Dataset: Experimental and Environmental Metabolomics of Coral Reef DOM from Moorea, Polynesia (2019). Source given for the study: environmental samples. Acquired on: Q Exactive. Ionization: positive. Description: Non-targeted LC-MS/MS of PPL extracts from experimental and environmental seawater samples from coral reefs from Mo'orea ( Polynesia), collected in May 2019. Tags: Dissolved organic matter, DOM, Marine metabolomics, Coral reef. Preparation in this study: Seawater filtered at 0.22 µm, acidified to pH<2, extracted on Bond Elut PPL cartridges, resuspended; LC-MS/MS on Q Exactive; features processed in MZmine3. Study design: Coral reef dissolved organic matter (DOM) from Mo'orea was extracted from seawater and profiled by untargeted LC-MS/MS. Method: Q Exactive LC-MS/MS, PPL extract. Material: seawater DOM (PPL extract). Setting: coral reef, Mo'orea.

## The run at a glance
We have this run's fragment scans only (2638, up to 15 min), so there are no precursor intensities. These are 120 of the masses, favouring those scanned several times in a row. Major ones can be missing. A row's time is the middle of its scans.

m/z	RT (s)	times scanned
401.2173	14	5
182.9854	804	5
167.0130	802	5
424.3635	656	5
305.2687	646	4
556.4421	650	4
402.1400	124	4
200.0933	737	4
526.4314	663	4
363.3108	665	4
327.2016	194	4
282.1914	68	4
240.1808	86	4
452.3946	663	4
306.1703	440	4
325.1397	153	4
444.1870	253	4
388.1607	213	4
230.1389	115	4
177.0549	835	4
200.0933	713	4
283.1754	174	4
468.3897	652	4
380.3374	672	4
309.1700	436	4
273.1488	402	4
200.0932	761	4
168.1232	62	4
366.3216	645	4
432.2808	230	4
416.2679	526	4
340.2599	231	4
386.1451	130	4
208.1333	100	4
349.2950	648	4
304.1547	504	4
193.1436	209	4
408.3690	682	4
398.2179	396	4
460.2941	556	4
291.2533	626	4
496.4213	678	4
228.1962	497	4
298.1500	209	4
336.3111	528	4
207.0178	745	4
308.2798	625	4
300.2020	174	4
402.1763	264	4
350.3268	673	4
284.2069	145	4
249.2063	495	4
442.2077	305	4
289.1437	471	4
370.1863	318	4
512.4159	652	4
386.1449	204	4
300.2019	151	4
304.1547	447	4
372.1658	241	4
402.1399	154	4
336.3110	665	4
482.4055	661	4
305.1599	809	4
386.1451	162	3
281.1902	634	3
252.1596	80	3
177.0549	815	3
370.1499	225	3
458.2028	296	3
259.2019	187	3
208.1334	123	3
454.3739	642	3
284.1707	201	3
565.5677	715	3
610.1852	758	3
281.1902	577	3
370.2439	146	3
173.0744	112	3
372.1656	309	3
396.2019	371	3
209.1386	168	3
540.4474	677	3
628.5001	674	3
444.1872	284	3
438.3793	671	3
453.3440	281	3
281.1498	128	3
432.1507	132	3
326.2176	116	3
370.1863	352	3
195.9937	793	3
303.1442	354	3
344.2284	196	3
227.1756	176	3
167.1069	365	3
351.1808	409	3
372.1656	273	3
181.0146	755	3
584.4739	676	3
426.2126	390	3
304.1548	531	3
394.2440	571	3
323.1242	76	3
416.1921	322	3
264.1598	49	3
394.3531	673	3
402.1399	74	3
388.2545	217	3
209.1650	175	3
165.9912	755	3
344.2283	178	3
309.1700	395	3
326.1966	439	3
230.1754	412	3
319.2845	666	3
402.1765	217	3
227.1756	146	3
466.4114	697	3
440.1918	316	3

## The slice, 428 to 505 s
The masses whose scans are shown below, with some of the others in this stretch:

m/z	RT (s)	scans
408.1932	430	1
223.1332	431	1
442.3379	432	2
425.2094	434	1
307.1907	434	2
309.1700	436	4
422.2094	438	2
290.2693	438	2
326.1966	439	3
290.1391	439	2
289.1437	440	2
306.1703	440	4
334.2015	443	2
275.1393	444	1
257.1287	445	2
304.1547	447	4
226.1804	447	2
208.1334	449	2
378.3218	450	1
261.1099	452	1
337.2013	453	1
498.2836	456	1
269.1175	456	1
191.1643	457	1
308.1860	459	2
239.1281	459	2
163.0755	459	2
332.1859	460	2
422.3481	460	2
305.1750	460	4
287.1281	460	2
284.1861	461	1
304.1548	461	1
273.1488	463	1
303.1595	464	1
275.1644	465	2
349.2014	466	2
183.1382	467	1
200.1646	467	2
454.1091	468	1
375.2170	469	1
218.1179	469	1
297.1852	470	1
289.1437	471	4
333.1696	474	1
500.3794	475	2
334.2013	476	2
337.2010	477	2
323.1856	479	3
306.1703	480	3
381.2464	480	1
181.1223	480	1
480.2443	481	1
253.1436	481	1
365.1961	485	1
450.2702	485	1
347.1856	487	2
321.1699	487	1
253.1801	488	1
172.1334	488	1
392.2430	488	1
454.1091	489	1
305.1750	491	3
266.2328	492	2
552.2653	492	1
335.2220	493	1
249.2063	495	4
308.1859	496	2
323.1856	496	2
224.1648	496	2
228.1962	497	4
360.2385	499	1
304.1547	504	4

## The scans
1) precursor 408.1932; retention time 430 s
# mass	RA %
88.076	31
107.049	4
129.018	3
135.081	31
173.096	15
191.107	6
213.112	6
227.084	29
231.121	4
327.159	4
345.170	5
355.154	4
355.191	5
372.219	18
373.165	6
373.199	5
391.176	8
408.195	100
Small ions: 135.081 C9H11O+, 129.018 C5H5O4+, 107.049 C7H7O+, 88.076 C4H10NO+. Formula: undetermined. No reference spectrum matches.

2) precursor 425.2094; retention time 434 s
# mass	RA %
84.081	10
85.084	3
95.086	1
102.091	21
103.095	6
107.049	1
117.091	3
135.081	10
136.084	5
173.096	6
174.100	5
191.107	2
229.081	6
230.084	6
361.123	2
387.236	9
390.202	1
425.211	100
Small ions: 135.081 C9H11O+, 117.091 C6H13O2+, 107.049 C7H7O+, 102.091 C5H12NO+, 84.081 C5H10N+. Commonly read as 84.081 (lysine or pipecolate immonium), though other structures fit. Formula: undetermined. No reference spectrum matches.

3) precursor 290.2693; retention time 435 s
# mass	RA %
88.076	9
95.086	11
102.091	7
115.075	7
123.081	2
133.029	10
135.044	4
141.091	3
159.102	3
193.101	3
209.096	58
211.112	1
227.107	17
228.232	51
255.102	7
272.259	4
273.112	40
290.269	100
Best ion formula, uncertain: C16H36NO3+. A better scan would help confirm this.

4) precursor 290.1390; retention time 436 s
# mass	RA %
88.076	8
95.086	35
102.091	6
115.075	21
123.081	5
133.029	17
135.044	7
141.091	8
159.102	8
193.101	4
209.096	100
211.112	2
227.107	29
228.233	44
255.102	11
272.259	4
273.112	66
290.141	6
Precursor loses NH3 to 273.112, H2O + NH3 to 255.102. C16H20NO4+; most likely C16H16O4 as [M+NH4]+. No structure assigned. Confidence 0.86.

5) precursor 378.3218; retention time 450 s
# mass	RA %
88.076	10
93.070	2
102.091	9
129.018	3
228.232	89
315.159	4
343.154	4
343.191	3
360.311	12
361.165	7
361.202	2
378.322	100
Assigned product ions: 360.311 C20H42NO4+, 228.232 C14H30NO+. Ion formula C20H44NO5+; adduct and structure open. Confidence 1.00.

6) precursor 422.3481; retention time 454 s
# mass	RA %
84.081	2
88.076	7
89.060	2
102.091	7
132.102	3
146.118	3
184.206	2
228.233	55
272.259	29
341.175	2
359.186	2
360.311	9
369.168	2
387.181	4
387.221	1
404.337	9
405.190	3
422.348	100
Assigned product ions: 272.259 C16H34NO2+, 228.233 C14H30NO+. Best ion formula, uncertain: C22H48NO6+. Confidence 0.75.

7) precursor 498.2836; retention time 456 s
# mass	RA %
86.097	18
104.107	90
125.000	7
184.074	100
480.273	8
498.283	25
Fragments: 184.074 C5H15NO4P+, 104.107 C5H14NO+. C22H45NO9P+; most likely C22H44NO9P as [M+H]+. No structure assigned. Confidence 0.98. Likely class: Glycerophospholipids.

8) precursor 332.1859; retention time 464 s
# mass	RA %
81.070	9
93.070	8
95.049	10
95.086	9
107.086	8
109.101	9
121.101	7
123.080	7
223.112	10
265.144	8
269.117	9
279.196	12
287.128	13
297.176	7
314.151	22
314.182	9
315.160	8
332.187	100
Assigned ions: 287.128 C17H19O4+, 223.112 C16H15O+, 109.101 C8H13+, 95.086 C7H11+, 95.049 C6H7O+, 81.070 C6H9+. Ion formula C19H26NO4+; adduct and structure open. Confidence 1.00.

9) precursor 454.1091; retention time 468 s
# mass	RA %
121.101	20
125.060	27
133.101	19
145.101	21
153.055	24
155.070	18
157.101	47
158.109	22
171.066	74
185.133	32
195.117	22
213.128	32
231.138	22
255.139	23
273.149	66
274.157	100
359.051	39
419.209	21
Small ions: 171.066 C8H11O4+, 157.101 C12H13+, 153.055 C8H9O3+, 145.101 C11H13+, 125.060 C7H9O2+. Formula: undetermined. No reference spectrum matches.

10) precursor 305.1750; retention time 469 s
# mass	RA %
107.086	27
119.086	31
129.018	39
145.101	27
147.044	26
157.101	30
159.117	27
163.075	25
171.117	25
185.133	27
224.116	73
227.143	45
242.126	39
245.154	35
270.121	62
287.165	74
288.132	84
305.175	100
Precursor loses H2O to 287.165, C2H4O2 to 245.154, C6H10O4 to 159.117. Assigned ions: 287.165 C18H23O3+, 227.143 C16H19O+, 129.018 C5H5O4+. Ion formula C18H25O4+; adduct and structure open. Confidence 1.00.

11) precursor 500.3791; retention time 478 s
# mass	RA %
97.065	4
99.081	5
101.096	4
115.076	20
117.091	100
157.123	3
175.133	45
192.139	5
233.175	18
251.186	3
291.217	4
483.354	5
Fragment formulas: 233.175 C12H25O4+, 175.133 C9H19O3+, 117.091 C6H13O2+, 115.076 C6H11O2+. [M+NH4]+ of C24H50O9, probably PPG (8), CC(O)COC(C)COC(C)COC(C)COC(C)COC(C)COC(C)COC(C)CO. Confidence 0.77. Likely class: Organooxygen compounds.
Candidates for C24H50O9 [M+NH4]+, with the chance of each:
PPG (8), CC(O)COC(C)COC(C)COC(C)COC(C)COC(C)COC(C)COC(C)CO: 77%
OCCCOCCCOCCCOCCCOCCCOCCCOCCCOCCCO: 5%
CC(O)COC(C)COC(C)COC(C)COCC(C)OCC(C)OCC(C)OCC(C)O: 4%
not listed: 14%

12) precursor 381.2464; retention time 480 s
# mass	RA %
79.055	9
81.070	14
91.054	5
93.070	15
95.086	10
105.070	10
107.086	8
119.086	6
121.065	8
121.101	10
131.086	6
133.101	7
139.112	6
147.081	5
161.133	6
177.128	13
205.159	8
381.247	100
Tentative formulas, best first: C22H37O3S+ 0.53. If C22H37O3S+: peaks explained: 177.128 C12H17O+, 93.070 C7H9+, 81.070 C6H9+. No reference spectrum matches.

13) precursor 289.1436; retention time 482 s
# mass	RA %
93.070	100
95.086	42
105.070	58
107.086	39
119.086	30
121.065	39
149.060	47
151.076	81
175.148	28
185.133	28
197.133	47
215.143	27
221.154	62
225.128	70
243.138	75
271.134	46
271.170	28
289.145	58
Fragments: 151.076 C9H11O2+, 93.070 C7H9+. Ion formula C17H21O4+; adduct and structure open. Confidence 1.00.

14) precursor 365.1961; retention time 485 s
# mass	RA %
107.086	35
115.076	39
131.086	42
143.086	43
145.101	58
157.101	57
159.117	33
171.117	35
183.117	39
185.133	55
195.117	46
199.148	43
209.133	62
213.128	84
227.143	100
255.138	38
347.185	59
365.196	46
Fragments: 227.143 C16H19O+, 213.128 C15H17O+. C20H29O6+; most likely C20H28O6 as [M+H]+. No structure assigned. Confidence 0.88.

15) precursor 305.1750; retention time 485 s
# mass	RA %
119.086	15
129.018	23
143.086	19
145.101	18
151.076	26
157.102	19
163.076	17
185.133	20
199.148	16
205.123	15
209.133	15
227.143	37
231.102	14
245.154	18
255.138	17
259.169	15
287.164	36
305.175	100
Fragment formulas: 287.164 C18H23O3+, 227.143 C16H19O+, 151.076 C9H11O2+. Ion formula C18H25O4+; adduct and structure open. Confidence 1.00.

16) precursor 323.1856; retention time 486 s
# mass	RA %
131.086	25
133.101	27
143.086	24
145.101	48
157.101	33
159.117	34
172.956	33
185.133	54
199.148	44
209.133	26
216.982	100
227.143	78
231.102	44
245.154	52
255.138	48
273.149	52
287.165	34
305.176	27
Precursor loses H2O to 305.176, 2 H2O to 287.165. Peaks explained: 273.149 C17H21O3+, 227.143 C16H19O+, 185.133 C14H17+. C18H27O5+; most likely C18H26O5 as [M+H]+. No structure assigned. Confidence 0.88.

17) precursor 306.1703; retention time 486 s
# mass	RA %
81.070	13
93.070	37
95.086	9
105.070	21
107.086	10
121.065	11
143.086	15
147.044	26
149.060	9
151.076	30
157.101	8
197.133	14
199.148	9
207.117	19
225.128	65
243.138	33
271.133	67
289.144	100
C17H24NO4+; most likely C17H20O4 as [M+NH4]+. No structure assigned. Confidence 0.99.

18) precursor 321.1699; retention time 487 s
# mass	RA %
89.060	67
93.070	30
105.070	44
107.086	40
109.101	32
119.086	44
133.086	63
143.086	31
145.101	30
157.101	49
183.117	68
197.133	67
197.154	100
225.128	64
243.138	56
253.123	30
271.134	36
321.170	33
Fragment formulas: 197.154 C12H21O2+, 183.117 C14H15+. Ion formula C18H25O5+; adduct and structure open. Confidence 1.00.

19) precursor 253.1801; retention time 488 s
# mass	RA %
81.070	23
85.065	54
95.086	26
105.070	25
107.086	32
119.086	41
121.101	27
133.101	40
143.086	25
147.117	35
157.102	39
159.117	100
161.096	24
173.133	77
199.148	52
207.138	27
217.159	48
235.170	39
Assigned ions: 217.159 C15H21O+, 199.148 C15H19+, 173.133 C13H17+, 159.117 C12H15+, 119.086 C9H11+, 85.065 C5H9O+. C15H25O3+; most likely C15H24O3 as [M+H]+. No structure assigned. Confidence 0.84.

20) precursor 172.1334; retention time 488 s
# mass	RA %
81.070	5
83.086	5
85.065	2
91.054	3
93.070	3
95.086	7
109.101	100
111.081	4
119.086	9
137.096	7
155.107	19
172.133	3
C9H18NO2+; most likely C9H14O2 as [M+NH4]+. No structure assigned. Confidence 0.83.

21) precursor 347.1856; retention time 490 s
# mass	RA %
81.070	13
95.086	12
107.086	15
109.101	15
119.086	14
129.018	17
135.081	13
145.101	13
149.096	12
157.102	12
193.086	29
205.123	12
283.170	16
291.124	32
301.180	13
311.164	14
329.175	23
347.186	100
Elutes with scan 14, and the two masses fit one molecule, C20H28O6, as [M+H]+ there and [M+H-H2O]+ here. That would make the ion C20H27O5+.

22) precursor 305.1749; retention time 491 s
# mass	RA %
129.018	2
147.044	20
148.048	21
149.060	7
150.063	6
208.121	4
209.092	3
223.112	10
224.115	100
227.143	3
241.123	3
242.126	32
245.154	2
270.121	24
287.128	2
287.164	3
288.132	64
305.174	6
Ion formula C18H25O4+; adduct and structure open. A better scan would help confirm this. Some main peaks are unassigned, so the spectrum may be mixed.

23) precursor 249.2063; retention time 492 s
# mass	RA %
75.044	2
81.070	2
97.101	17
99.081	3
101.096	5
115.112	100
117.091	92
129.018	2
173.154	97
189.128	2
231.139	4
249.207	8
Fragment formulas: 173.154 C10H21O2+, 115.112 C7H15O+. C13H29O4+; most likely C13H28O4 as [M+H]+. No structure assigned. Confidence 0.97. Likely class: Organooxygen compounds.

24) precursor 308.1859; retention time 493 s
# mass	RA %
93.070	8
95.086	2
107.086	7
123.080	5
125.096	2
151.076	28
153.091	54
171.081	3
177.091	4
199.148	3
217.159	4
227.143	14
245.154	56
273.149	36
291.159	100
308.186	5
Assigned product ions: 291.159 C17H23O4+, 273.149 C17H21O3+, 245.154 C16H21O2+, 227.143 C16H19O+, 153.091 C9H13O2+, 151.076 C9H11O2+. C17H26NO4+; most likely C17H22O4 as [M+NH4]+. No structure assigned. Confidence 0.99.

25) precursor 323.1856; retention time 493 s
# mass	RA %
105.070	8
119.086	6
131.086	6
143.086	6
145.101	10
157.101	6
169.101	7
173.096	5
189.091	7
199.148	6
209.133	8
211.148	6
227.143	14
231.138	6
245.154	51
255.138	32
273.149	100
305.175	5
Peaks explained: 273.149 C17H21O3+, 255.138 C17H19O2+, 245.154 C16H21O2+, 227.143 C16H19O+. C18H27O5+; most likely C18H26O5 as [M+H]+. No structure assigned. Confidence 0.90.

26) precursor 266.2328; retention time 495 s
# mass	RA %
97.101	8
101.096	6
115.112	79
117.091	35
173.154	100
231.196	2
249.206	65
Comes out with scan 23, and together they fit one molecule, C13H28O4, as [M+H]+ there and [M+NH4]+ here. Precursor loses NH3 to 249.206. [M+NH4]+ of C13H28O4, probably Tri(propylene glycol) butyl ether, CCCCOCC(C)OCC(C)OCC(C)O. Confidence 0.71. Likely class: Organooxygen compounds.
Candidates for C13H28O4 [M+NH4]+, with the chance of each:
Tri(propylene glycol) butyl ether, CCCCOCC(C)OCC(C)OCC(C)O: 71%
3-[3-(3-butoxypropoxy)propoxy]propan-1-ol, CCCCOCCCOCCCOCCCO: 8%
not listed: 21%

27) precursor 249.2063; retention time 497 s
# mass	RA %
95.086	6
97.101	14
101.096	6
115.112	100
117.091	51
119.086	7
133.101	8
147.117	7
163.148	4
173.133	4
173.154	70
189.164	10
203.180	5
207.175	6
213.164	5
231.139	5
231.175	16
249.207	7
Comes out with scan 26, and the two masses fit one molecule, C13H28O4, as [M+NH4]+ there and [M+H]+ here. The ion is then C13H29O4+.

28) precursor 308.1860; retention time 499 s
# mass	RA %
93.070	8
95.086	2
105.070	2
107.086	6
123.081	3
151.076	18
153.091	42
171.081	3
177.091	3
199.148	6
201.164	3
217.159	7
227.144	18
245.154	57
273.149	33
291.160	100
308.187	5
Peaks explained: 291.160 C17H23O4+, 245.154 C16H21O2+. C17H26NO4+; most likely C17H22O4 as [M+NH4]+. No structure assigned. Confidence 0.99.

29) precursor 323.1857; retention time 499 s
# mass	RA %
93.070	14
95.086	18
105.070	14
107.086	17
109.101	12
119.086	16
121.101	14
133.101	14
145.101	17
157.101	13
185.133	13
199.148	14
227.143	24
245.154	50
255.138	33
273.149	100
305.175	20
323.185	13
Assigned ions: 273.149 C17H21O3+, 245.154 C16H21O2+. C18H27O5+; most likely C18H26O5 as [M+H]+. No structure assigned. Confidence 0.90.

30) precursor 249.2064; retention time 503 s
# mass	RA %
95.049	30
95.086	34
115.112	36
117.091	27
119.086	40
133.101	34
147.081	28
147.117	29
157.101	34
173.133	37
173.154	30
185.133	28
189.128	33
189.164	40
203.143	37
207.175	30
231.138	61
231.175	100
Elutes with scan 26, and the two masses fit one molecule, C13H28O4, as [M+NH4]+ there and [M+H]+ here. That would make the ion C13H29O4+.

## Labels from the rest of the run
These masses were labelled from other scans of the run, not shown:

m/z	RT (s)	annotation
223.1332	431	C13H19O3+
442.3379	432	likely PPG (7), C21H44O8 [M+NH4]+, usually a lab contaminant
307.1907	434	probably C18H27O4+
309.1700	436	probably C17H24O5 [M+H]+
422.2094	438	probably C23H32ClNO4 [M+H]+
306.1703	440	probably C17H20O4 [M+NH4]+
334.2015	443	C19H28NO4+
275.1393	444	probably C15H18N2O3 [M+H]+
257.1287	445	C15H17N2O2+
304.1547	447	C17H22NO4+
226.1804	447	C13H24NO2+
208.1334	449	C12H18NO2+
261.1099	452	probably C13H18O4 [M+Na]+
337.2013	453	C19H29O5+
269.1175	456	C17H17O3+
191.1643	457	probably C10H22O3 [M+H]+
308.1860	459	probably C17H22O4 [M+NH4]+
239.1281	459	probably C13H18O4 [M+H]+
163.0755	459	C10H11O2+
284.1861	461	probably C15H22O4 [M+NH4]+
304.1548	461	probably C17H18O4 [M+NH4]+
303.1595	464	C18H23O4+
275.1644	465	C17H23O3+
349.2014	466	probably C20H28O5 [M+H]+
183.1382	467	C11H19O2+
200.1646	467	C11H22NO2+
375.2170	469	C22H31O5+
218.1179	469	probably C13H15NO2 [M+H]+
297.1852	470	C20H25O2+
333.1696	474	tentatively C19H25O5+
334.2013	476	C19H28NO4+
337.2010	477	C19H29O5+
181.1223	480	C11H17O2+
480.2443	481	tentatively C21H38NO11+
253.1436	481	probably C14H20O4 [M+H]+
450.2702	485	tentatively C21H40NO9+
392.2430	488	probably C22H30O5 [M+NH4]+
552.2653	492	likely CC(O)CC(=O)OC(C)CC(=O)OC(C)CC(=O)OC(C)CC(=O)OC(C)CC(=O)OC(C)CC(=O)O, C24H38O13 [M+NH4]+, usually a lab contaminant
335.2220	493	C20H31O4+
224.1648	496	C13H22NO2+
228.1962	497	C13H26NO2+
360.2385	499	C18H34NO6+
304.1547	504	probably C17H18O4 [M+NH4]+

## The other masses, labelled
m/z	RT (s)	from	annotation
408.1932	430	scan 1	unlabelled
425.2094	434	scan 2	unlabelled
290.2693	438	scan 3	tentatively C16H36NO3+
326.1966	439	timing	probably [M+NH4]+ of the molecule that gives 309.1700 (C17H24O5)
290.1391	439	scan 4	probably C16H16O4 [M+NH4]+
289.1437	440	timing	probably [M+H]+ of the molecule that gives 306.1703 (C17H20O4)
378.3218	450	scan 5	C20H44NO5+
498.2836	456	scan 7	probably C22H44NO9P [M+H]+
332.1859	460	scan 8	C19H26NO4+
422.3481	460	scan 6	tentatively C22H48NO6+
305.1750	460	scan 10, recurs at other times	C18H25O4+ (perhaps background, or a peak's tail)
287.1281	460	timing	probably [M+H]+ of the molecule that gives 304.1548 (C17H18O4)
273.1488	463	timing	probably [M+H-H2O]+ of the molecule that gives 308.1860 (C17H22O4)
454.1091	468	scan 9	unlabelled
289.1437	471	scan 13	C17H21O4+
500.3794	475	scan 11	likely PPG (8), C24H50O9 [M+NH4]+, usually a lab contaminant
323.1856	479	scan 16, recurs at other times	probably C18H26O5 [M+H]+ (perhaps background, or a peak's tail)
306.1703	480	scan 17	probably C17H20O4 [M+NH4]+
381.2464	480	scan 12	unlabelled
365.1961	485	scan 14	probably C20H28O6 [M+H]+
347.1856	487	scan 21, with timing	probably [M+H-H2O]+ of the molecule that gives 365.1961 (C20H28O6)
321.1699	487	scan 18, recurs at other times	C18H25O5+ (perhaps background, or a peak's tail)
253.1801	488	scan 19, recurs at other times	probably C15H24O3 [M+H]+ (perhaps background, or a peak's tail)
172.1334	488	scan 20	probably C9H14O2 [M+NH4]+
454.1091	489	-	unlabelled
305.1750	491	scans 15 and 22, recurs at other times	C18H25O4+ (perhaps background, or a peak's tail)
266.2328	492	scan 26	likely Tri(propylene glycol) butyl ether, C13H28O4 [M+NH4]+, usually a lab contaminant
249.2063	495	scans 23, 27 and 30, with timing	probably [M+H]+ of the molecule that gives 266.2328 (likely Tri(propylene glycol) butyl ether), usually a lab contaminant
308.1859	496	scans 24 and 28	probably C17H22O4 [M+NH4]+
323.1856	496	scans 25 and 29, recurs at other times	probably C18H26O5 [M+H]+ (perhaps background, or a peak's tail)

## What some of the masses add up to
- At 436 s, 2 masses probably come from one molecule, C17H24O5: 309.1700 [M+H]+ and 326.1966 [M+NH4]+.
- At 440 s, 2 masses probably come from one molecule, C17H20O4: 306.1703 [M+NH4]+ and 289.1437 [M+H]+.
- At 459 s, 2 masses probably come from one molecule, C17H22O4: 308.1860 [M+NH4]+ and 273.1488 [M+H-H2O]+.
- At 461 s, 2 masses probably come from one molecule, C17H18O4: 304.1548 [M+NH4]+ and 287.1281 [M+H]+.
- At 485 s, 2 masses probably come from one molecule, C20H28O6: 365.1961 [M+H]+ and 347.1856 [M+H-H2O]+.
- At 492 s, 2 masses probably come from one molecule, likely Tri(propylene glycol) butyl ether (C13H28O4), usually a lab contaminant: 266.2328 [M+NH4]+ and 249.2063 [M+H]+.